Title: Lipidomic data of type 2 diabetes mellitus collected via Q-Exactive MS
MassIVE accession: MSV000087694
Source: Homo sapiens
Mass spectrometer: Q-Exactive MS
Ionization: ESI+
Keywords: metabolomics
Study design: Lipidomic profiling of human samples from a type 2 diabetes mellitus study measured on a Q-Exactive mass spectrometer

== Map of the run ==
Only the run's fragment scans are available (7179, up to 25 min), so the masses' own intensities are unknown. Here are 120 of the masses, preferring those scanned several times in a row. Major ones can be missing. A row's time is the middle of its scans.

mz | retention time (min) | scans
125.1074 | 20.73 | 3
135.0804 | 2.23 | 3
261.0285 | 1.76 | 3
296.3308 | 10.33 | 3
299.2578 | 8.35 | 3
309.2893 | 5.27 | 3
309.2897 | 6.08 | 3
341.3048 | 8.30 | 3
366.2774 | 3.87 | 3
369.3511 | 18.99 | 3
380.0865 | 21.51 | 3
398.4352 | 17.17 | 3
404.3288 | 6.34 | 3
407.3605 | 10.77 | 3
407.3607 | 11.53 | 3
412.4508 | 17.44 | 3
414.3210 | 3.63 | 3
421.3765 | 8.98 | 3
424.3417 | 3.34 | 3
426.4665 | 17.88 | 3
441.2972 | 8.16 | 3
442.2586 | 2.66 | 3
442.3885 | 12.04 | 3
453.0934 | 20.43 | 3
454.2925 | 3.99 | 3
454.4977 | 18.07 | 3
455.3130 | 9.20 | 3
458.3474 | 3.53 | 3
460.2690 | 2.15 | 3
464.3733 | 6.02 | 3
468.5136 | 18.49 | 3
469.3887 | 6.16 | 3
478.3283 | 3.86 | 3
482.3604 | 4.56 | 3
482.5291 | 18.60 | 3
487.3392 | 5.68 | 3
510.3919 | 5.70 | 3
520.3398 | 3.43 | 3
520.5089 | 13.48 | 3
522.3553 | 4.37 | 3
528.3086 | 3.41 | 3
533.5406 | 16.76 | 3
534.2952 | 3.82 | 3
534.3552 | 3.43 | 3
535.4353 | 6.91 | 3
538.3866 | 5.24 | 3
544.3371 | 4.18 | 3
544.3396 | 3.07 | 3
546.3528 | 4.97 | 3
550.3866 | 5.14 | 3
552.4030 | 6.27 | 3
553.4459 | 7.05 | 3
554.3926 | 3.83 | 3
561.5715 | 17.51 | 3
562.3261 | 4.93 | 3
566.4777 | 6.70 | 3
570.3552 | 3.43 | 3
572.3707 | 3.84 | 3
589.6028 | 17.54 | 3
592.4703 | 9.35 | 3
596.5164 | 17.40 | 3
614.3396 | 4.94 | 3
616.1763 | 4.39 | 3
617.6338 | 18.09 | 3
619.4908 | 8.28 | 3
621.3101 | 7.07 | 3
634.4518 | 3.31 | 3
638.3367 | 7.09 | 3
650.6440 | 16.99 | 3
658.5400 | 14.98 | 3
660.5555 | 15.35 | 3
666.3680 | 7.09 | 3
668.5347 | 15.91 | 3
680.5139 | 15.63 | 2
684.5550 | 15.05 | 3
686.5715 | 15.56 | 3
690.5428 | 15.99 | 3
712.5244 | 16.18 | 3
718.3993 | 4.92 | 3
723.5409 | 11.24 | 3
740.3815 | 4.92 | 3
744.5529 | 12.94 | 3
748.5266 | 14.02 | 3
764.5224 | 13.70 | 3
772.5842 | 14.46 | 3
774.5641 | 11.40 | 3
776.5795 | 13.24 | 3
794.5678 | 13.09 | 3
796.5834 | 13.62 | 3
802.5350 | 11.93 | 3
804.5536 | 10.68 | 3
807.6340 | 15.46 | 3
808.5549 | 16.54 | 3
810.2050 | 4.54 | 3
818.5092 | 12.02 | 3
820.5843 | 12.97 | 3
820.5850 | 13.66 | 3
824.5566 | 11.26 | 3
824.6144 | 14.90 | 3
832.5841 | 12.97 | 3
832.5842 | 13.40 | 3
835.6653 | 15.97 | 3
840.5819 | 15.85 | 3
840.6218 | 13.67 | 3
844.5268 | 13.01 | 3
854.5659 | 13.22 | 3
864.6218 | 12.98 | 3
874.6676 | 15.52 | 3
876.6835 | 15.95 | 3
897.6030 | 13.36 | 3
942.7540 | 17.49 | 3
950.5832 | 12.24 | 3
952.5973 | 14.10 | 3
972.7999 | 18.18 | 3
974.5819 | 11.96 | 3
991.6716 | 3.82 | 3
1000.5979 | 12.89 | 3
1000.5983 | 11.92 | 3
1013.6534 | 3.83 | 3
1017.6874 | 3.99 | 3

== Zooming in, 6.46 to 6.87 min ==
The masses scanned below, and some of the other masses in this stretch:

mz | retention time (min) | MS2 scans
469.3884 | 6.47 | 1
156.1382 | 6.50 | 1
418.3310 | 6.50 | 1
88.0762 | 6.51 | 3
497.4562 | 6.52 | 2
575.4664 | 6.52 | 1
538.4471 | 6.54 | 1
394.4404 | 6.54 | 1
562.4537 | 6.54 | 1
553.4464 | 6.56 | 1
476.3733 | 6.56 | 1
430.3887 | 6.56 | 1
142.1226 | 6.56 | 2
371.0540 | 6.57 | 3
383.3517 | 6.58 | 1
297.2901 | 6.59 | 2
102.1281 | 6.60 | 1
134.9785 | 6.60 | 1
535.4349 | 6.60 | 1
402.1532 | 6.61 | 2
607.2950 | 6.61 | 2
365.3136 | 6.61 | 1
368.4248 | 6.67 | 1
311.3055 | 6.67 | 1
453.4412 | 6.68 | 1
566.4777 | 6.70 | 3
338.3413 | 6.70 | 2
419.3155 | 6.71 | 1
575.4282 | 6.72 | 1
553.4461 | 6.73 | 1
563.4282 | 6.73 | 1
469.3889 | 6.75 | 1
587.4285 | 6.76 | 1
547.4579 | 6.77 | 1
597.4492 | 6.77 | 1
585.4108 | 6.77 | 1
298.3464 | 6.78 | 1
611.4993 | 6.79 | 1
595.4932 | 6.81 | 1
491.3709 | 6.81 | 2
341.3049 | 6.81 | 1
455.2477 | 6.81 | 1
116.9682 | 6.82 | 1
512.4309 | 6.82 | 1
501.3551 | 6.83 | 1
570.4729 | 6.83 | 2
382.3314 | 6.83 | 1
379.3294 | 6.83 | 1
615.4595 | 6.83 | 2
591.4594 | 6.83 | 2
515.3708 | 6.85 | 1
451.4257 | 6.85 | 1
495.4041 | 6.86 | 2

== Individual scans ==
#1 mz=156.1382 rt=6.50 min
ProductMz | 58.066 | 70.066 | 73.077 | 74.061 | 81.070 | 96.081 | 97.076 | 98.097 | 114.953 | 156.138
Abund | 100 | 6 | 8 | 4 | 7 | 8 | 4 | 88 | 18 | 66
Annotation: [M+H]+ of C9H17NO; best candidate, uncertain: Triacetonamine, CC1(C)CC(=O)CC(C)(C)N1.
Ranked candidates for C9H17NO [M+H]+:
- 66% Triacetonamine, CC1(C)CC(=O)CC(C)(C)N1
- 34% not listed
Peak formulas, by exact mass:
- m/z 156.138 C9H18NO+ precursor
- m/z 98.097 C6H12N+
- m/z 96.081 C6H10N+
- m/z 81.070 C6H9+
- m/z 74.061 C3H8NO+
- m/z 70.066 C4H8N+
- m/z 58.066 C3H8N+

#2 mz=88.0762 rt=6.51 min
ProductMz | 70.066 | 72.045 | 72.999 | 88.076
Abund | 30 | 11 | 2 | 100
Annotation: Likely formula C4H9NO ([M+H]+, ion C4H10NO+).
Peak formulas, by exact mass:
- m/z 88.076 C4H10NO+ precursor
- m/z 72.045 C3H6NO+
- m/z 70.066 C4H8N+

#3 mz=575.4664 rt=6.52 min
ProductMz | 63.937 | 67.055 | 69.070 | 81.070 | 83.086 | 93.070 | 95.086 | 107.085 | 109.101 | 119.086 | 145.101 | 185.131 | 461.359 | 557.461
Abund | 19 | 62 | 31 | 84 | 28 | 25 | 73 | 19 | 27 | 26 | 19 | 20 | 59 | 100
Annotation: Ion formula C36H63O5+; adduct and structure open.
Peak formulas, by exact mass:
- m/z 145.101 C11H13+
- m/z 119.086 C9H11+
- m/z 109.101 C8H13+
- m/z 107.085 C8H11+
- m/z 95.086 C7H11+
- m/z 93.070 C7H9+
- m/z 83.086 C6H11+
- m/z 81.070 C6H9+
- m/z 69.070 C5H9+
- m/z 67.055 C5H7+

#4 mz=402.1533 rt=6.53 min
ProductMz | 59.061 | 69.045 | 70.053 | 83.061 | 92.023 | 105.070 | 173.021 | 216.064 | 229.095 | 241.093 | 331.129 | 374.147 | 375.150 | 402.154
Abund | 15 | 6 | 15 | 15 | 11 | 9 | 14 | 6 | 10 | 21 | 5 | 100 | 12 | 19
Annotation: Low-mass fragments fit 105.070 C8H9+, 83.061 C4H7N2+, 69.045 C3H5N2+. Tentative formulas, best first: C15H22ClN9NaO+ 0.35.

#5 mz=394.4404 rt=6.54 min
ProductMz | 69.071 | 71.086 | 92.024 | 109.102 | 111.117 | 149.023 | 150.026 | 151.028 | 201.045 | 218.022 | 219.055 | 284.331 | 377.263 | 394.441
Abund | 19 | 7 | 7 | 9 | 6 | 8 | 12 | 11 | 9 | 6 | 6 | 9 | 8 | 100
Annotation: Low-mass fragments fit 111.117 C8H15+, 109.102 C8H13+, 71.086 C5H11+, 69.071 C5H9+.

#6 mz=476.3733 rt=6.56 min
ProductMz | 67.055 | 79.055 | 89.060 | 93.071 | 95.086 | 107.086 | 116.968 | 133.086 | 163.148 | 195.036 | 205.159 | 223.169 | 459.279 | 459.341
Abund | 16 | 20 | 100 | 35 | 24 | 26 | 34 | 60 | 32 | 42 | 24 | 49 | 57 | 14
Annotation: Ion formula probably C29H50NO4+.
Peak formulas, by exact mass:
- m/z 205.159 C14H21O+
- m/z 163.148 C12H19+
- m/z 107.086 C8H11+
- m/z 95.086 C7H11+
- m/z 93.071 C7H9+
- m/z 79.055 C6H7+
- m/z 67.055 C5H7+

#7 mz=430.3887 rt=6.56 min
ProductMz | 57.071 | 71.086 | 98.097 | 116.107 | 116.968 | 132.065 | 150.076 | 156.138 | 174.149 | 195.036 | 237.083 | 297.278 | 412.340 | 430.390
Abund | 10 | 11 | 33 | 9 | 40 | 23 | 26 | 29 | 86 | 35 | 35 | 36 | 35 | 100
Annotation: Likely formula C25H51NO4 ([M+H]+, ion C25H52NO4+).
Ranked candidates for C25H51NO4 [M+H]+:
- 17% CCCCCCCCCCCCCCCC(=O)OC(C)CN(CC(C)O)CC(C)O (in silico)
- 83% not listed
Peak formulas, by exact mass:
- m/z 430.390 C25H52NO4+ precursor
- m/z 174.149 C9H20NO2+
- m/z 156.138 C9H18NO+
- m/z 150.076 C5H12NO4+
- m/z 132.065 C5H10NO3+
- m/z 116.107 C6H14NO+
- m/z 98.097 C6H12N+
- m/z 71.086 C5H11+
- m/z 57.071 C4H9+

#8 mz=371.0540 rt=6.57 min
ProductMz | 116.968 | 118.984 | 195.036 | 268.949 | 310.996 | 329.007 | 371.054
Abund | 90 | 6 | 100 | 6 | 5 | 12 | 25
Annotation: Reads as metal adduct ion.

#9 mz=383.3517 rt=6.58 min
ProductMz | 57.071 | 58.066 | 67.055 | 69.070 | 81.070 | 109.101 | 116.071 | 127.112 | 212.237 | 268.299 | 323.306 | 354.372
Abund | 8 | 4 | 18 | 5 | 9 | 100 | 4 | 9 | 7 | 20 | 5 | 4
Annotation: Likely formula C24H46O3 ([M+H]+, ion C24H47O3+). Likely class: Fatty Acyls.
Peak formulas, by exact mass:
- m/z 127.112 C8H15O+
- m/z 109.101 C8H13+
- m/z 81.070 C6H9+
- m/z 69.070 C5H9+
- m/z 67.055 C5H7+
- m/z 57.071 C4H9+

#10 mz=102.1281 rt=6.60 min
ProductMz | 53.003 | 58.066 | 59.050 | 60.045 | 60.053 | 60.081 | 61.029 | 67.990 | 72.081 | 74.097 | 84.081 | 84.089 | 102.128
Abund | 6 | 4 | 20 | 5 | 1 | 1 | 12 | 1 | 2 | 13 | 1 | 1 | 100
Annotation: Ion formula probably C6H16N+.

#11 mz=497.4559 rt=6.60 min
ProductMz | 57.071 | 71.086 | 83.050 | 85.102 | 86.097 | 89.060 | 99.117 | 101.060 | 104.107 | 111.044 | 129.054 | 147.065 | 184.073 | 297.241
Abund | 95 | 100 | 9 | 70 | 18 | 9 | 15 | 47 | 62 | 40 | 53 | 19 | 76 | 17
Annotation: Low-mass fragments fit 111.044 C6H7O2+, 104.107 C5H14NO+, 101.060 C5H9O2+, 99.117 C7H15+, 89.060 C4H9O2+, 86.097 C5H12N+, 85.102 C6H13+, 83.050 C5H7O+, 71.086 C5H11+. Possible markers: 104.107 (choline).

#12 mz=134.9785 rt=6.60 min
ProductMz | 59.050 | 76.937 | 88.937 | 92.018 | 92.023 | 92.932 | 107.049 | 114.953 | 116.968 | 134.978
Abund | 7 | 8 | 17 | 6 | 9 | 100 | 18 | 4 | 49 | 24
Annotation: Reads as inorganic or metal-containing ion.

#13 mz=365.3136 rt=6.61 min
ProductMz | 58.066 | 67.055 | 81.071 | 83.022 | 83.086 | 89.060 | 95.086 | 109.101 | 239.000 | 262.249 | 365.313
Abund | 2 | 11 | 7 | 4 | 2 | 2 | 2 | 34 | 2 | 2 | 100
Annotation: Low-mass fragments fit 109.101 C8H13+, 95.086 C7H11+, 89.060 C4H9O2+, 83.086 C6H11+, 81.071 C6H9+, 67.055 C5H7+.

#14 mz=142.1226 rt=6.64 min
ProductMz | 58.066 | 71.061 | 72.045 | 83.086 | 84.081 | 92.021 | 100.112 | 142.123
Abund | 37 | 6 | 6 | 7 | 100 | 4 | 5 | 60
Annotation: Likely formula C8H15NO ([M+H]+, ion C8H16NO+).
Peak formulas, by exact mass:
- m/z 142.123 C8H16NO+ precursor
- m/z 100.112 C6H14N+
- m/z 84.081 C5H10N+
- m/z 83.086 C6H11+
- m/z 72.045 C3H6NO+
- m/z 58.066 C3H8N+

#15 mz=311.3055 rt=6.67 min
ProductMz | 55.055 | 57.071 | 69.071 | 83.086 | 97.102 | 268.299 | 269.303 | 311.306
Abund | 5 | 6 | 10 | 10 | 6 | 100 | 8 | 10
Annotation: Ion formula C19H39N2O+; adduct and structure open.

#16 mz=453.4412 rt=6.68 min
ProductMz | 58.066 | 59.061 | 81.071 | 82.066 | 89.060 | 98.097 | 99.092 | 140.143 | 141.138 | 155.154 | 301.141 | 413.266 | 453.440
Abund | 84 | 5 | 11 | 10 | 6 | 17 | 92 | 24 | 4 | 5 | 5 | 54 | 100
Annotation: Low-mass fragments fit 140.143 C9H18N+, 99.092 C5H11N2+, 98.097 C6H12N+, 89.060 C4H9O2+, 82.066 C5H8N+, 81.071 C6H9+, 59.061 C2H7N2+.

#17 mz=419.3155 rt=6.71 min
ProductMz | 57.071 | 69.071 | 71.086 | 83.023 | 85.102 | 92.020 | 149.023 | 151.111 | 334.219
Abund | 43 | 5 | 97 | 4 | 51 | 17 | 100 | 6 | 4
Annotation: Likely formula C26H42O4 ([M+H]+, ion C26H43O4+). Likely class: Benzene and substituted derivatives.
Peak formulas, by exact mass:
- m/z 149.023 C8H5O3+
- m/z 85.102 C6H13+
- m/z 71.086 C5H11+
- m/z 69.071 C5H9+
- m/z 57.071 C4H9+

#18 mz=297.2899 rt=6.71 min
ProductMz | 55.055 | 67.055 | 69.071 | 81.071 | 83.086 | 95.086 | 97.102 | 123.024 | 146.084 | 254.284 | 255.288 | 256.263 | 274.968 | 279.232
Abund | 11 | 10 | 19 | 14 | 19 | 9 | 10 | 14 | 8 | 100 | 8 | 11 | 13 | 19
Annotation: Ion formula probably C18H37N2O+.

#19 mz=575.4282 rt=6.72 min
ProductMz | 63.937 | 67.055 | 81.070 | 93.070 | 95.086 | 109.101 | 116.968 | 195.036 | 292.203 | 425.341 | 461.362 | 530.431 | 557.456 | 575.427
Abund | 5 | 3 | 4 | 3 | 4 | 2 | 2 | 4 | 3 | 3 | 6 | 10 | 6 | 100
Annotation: Low-mass fragments fit 109.101 C8H13+, 95.086 C7H11+, 93.070 C7H9+, 81.070 C6H9+, 67.055 C5H7+.

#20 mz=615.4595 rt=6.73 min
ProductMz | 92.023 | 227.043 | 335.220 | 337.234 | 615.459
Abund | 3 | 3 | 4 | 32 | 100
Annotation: Ion formula probably C36H64NaO6+.

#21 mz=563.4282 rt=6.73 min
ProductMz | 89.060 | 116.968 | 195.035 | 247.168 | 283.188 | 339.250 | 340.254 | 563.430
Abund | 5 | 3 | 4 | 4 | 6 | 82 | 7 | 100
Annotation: Ion formula probably C32H60NaO6+.

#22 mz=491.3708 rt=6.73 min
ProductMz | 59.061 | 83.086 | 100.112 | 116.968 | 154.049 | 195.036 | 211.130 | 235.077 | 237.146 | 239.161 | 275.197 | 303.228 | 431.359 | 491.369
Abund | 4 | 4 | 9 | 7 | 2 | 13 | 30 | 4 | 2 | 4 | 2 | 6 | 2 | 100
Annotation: Ion formula probably C28H52NaO5+. This ion alone may not settle the call.

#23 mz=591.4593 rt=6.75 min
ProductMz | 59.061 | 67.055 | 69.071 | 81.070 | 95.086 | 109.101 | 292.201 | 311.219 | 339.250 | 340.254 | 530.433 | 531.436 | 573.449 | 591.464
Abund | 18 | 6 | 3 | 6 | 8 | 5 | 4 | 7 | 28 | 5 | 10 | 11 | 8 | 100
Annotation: Ion formula probably C34H64NaO6+.
Peak formulas, by exact mass:
- m/z 591.464 C34H64NaO6+ precursor
- m/z 573.449 C34H62NaO5+
- m/z 339.250 C18H36NaO4+
- m/z 109.101 C8H13+
- m/z 95.086 C7H11+
- m/z 81.070 C6H9+
- m/z 69.071 C5H9+
- m/z 67.055 C5H7+

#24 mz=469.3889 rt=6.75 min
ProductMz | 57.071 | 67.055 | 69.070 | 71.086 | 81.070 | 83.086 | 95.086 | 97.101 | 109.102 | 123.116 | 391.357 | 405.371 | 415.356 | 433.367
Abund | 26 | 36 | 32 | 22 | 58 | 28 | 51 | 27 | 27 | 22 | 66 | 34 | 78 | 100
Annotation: Likely formula C28H52O5 ([M+H]+, ion C28H53O5+).
Peak formulas, by exact mass:
- m/z 391.357 C26H47O2+
- m/z 123.116 C9H15+
- m/z 109.102 C8H13+
- m/z 97.101 C7H13+
- m/z 95.086 C7H11+
- m/z 83.086 C6H11+
- m/z 81.070 C6H9+
- m/z 71.086 C5H11+
- m/z 69.070 C5H9+
- m/z 67.055 C5H7+
- m/z 57.071 C4H9+

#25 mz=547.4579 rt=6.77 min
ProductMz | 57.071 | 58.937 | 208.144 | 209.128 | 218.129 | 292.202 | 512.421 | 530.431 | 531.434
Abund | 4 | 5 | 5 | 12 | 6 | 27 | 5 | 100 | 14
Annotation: Likely formula C32H55N3O3 ([M+NH4]+, ion C32H59N4O3+).
Ranked candidates for C32H55N3O3 [M+NH4]+:
- 18% CCCCCCCCCCCCCCCC(=O)Nc1cc(NC(=O)C(C)(C)C)cc(NC(=O)C(C)(C)C)c1 (in silico)
- 82% not listed
Peak formulas, by exact mass:
- m/z 530.431 C32H56N3O3+
- m/z 512.421 C32H54N3O2+
- m/z 218.129 C12H16N3O+
- m/z 209.128 C11H17N2O2+
- m/z 208.144 C11H18N3O+
- m/z 57.071 C4H9+

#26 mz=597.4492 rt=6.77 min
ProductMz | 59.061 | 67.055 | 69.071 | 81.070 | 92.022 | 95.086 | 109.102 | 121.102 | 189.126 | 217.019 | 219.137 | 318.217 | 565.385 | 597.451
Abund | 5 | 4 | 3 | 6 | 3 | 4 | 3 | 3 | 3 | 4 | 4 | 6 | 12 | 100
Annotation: Ion formula probably C36H62NaO5+. This ion alone may not settle the call.
Peak formulas, by exact mass:
- m/z 597.451 C36H62NaO5+ precursor
- m/z 219.137 C12H20NaO2+
- m/z 189.126 C11H18NaO+
- m/z 121.102 C9H13+
- m/z 109.102 C8H13+
- m/z 95.086 C7H11+
- m/z 81.070 C6H9+
- m/z 69.071 C5H9+
- m/z 67.055 C5H7+

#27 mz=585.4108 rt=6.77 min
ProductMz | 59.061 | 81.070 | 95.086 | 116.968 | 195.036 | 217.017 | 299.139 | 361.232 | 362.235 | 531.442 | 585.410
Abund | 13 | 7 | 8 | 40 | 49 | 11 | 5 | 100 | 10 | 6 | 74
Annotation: Low-mass fragments fit 95.086 C7H11+, 81.070 C6H9+.

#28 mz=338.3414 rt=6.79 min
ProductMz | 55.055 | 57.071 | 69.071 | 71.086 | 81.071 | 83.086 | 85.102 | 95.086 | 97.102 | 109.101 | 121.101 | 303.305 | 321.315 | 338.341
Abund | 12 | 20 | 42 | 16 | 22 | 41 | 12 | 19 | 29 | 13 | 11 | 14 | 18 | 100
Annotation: A weak lead: FA 22:1 amide, C22H43NO, [M+H]+.
Peak formulas, by exact mass:
- m/z 338.341 C22H44NO+ precursor
- m/z 303.305 C22H39+
- m/z 121.101 C9H13+
- m/z 109.101 C8H13+
- m/z 97.102 C7H13+
- m/z 95.086 C7H11+
- m/z 85.102 C6H13+
- m/z 83.086 C6H11+
- m/z 81.071 C6H9+
- m/z 71.086 C5H11+
- m/z 69.071 C5H9+
- m/z 57.071 C4H9+
- m/z 55.055 C4H7+

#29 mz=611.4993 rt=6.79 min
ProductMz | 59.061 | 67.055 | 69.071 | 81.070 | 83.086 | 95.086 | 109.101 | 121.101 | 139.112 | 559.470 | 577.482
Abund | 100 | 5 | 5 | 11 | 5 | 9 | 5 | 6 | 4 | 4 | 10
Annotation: Low-mass fragments fit 121.101 C9H13+, 95.086 C7H11+, 81.070 C6H9+, 69.071 C5H9+.

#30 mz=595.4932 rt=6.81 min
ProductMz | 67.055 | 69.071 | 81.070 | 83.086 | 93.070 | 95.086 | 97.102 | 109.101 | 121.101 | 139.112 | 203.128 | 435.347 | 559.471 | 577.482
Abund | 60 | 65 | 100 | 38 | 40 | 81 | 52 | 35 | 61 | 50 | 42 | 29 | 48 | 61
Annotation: Ion formula probably C36H67O6+.
Peak formulas, by exact mass:
- m/z 577.482 C36H65O5+
- m/z 435.347 C27H47O4+
- m/z 203.128 C10H19O4+
- m/z 139.112 C9H15O+
- m/z 121.101 C9H13+
- m/z 109.101 C8H13+
- m/z 97.102 C7H13+
- m/z 95.086 C7H11+
- m/z 93.070 C7H9+
- m/z 83.086 C6H11+
- m/z 81.070 C6H9+
- m/z 69.071 C5H9+
- m/z 67.055 C5H7+

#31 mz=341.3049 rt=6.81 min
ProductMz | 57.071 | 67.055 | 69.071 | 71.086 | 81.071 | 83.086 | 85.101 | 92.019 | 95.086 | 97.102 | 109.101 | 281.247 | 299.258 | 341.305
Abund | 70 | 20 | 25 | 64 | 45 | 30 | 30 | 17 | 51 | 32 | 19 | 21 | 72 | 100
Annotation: Likely formula C21H40O3 ([M+H]+, ion C21H41O3+).
Peak formulas, by exact mass:
- m/z 341.305 C21H41O3+ precursor
- m/z 109.101 C8H13+
- m/z 97.102 C7H13+
- m/z 95.086 C7H11+
- m/z 85.101 C6H13+
- m/z 83.086 C6H11+
- m/z 81.071 C6H9+
- m/z 71.086 C5H11+
- m/z 69.071 C5H9+
- m/z 67.055 C5H7+
- m/z 57.071 C4H9+

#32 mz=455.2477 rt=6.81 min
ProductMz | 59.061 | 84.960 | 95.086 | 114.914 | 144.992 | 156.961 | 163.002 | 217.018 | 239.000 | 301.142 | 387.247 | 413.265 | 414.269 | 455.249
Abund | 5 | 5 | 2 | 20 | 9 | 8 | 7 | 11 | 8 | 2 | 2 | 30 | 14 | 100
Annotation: Low-mass fragments fit 95.086 C7H11+.

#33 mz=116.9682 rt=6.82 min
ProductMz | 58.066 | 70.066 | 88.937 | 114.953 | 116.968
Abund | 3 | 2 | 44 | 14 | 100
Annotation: Reads as inorganic or metal-containing ion.

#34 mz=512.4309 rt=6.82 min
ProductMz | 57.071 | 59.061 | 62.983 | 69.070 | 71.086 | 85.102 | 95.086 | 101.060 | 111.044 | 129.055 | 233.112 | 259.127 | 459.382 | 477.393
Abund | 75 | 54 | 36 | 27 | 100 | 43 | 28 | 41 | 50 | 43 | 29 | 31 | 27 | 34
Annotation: Ion formula probably C30H58NO5+. This ion alone may not settle the call.
Peak formulas, by exact mass:
- m/z 129.055 C6H9O3+
- m/z 111.044 C6H7O2+
- m/z 101.060 C5H9O2+
- m/z 95.086 C7H11+
- m/z 85.102 C6H13+
- m/z 71.086 C5H11+
- m/z 69.070 C5H9+
- m/z 57.071 C4H9+

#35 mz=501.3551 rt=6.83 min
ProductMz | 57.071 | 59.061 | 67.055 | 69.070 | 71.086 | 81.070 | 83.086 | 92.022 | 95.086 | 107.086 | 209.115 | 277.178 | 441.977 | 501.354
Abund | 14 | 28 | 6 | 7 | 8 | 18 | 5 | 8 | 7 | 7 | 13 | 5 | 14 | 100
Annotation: Ion formula probably C26H54KO6+. This ion alone may not settle the call.
Peak formulas, by exact mass:
- m/z 501.354 C26H54KO6+ precursor
- m/z 107.086 C8H11+
- m/z 95.086 C7H11+
- m/z 83.086 C6H11+
- m/z 81.070 C6H9+
- m/z 71.086 C5H11+
- m/z 69.070 C5H9+
- m/z 67.055 C5H7+
- m/z 57.071 C4H9+

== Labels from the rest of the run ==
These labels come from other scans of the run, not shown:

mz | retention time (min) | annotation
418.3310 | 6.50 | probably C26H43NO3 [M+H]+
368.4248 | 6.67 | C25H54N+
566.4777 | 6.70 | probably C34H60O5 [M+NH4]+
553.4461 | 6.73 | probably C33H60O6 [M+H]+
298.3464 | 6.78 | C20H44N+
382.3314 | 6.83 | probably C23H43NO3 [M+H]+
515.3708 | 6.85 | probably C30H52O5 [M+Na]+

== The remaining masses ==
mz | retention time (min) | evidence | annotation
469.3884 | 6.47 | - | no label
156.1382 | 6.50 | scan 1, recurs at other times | tentatively Triacetonamine, C9H17NO [M+H]+, usually a lab contaminant (perhaps background, or a peak's tail)
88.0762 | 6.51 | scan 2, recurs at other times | probably C4H9NO [M+H]+ (perhaps background, or a peak's tail)
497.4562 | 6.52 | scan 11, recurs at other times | no label (perhaps background, or a peak's tail)
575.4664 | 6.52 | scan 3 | C36H63O5+
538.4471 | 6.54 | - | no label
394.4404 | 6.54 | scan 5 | no label
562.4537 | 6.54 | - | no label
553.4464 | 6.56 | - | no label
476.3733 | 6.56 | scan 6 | tentatively C29H50NO4+
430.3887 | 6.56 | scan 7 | probably C25H51NO4 [M+H]+
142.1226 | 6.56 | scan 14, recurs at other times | probably C8H15NO [M+H]+ (perhaps background, or a peak's tail)
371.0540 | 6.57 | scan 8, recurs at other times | probably a metal adduct ion (perhaps background, or a peak's tail)
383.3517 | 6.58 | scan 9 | probably C24H46O3 [M+H]+
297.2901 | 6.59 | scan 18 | tentatively C18H37N2O+
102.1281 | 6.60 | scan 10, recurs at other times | tentatively C6H16N+ (perhaps background, or a peak's tail)
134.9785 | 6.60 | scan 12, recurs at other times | probably an inorganic or metal-containing ion (perhaps background, or a peak's tail)
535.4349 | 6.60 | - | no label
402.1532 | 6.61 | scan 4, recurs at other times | no label (perhaps background, or a peak's tail)
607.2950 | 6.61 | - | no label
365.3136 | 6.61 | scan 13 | no label
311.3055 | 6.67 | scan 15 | probably C19H39N2O+
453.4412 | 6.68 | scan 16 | no label
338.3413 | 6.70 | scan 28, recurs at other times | tentatively FA 22:1 amide, C22H43NO [M+H]+, usually a lab contaminant (perhaps background, or a peak's tail)
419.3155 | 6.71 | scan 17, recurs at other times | probably C26H42O4 [M+H]+ (perhaps background, or a peak's tail)
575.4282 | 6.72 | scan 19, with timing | probably [M+Na]+ of the molecule that gives 553.4461 (C33H60O6)
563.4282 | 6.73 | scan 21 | tentatively C32H60NaO6+
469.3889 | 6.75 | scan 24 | probably C28H52O5 [M+H]+
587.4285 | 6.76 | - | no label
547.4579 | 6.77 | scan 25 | probably C32H55N3O3 [M+NH4]+
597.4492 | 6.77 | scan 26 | tentatively C36H62NaO5+
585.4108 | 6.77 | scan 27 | no label
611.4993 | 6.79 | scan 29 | no label
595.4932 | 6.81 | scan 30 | tentatively C36H67O6+
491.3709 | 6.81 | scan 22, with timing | probably [M+Na]+ of the molecule that gives 469.3889 (C28H52O5)
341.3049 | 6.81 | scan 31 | probably C21H40O3 [M+H]+
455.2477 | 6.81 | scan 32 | no label
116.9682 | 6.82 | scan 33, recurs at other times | probably an inorganic or metal-containing ion (perhaps background, or a peak's tail)
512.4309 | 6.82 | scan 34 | tentatively C30H58NO5+
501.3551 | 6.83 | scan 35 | tentatively C26H54KO6+
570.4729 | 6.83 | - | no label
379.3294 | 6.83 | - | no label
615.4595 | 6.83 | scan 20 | tentatively C36H64NaO6+
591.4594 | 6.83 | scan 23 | tentatively C34H64NaO6+
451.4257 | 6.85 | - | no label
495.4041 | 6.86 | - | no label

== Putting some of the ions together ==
- At 6.73 min, 2 masses probably come from one molecule, C33H60O6: 553.4461 [M+H]+ and 575.4282 [M+Na]+.
- At 6.75 min, 2 masses probably come from one molecule, C28H52O5: 469.3889 [M+H]+ and 491.3709 [M+Na]+.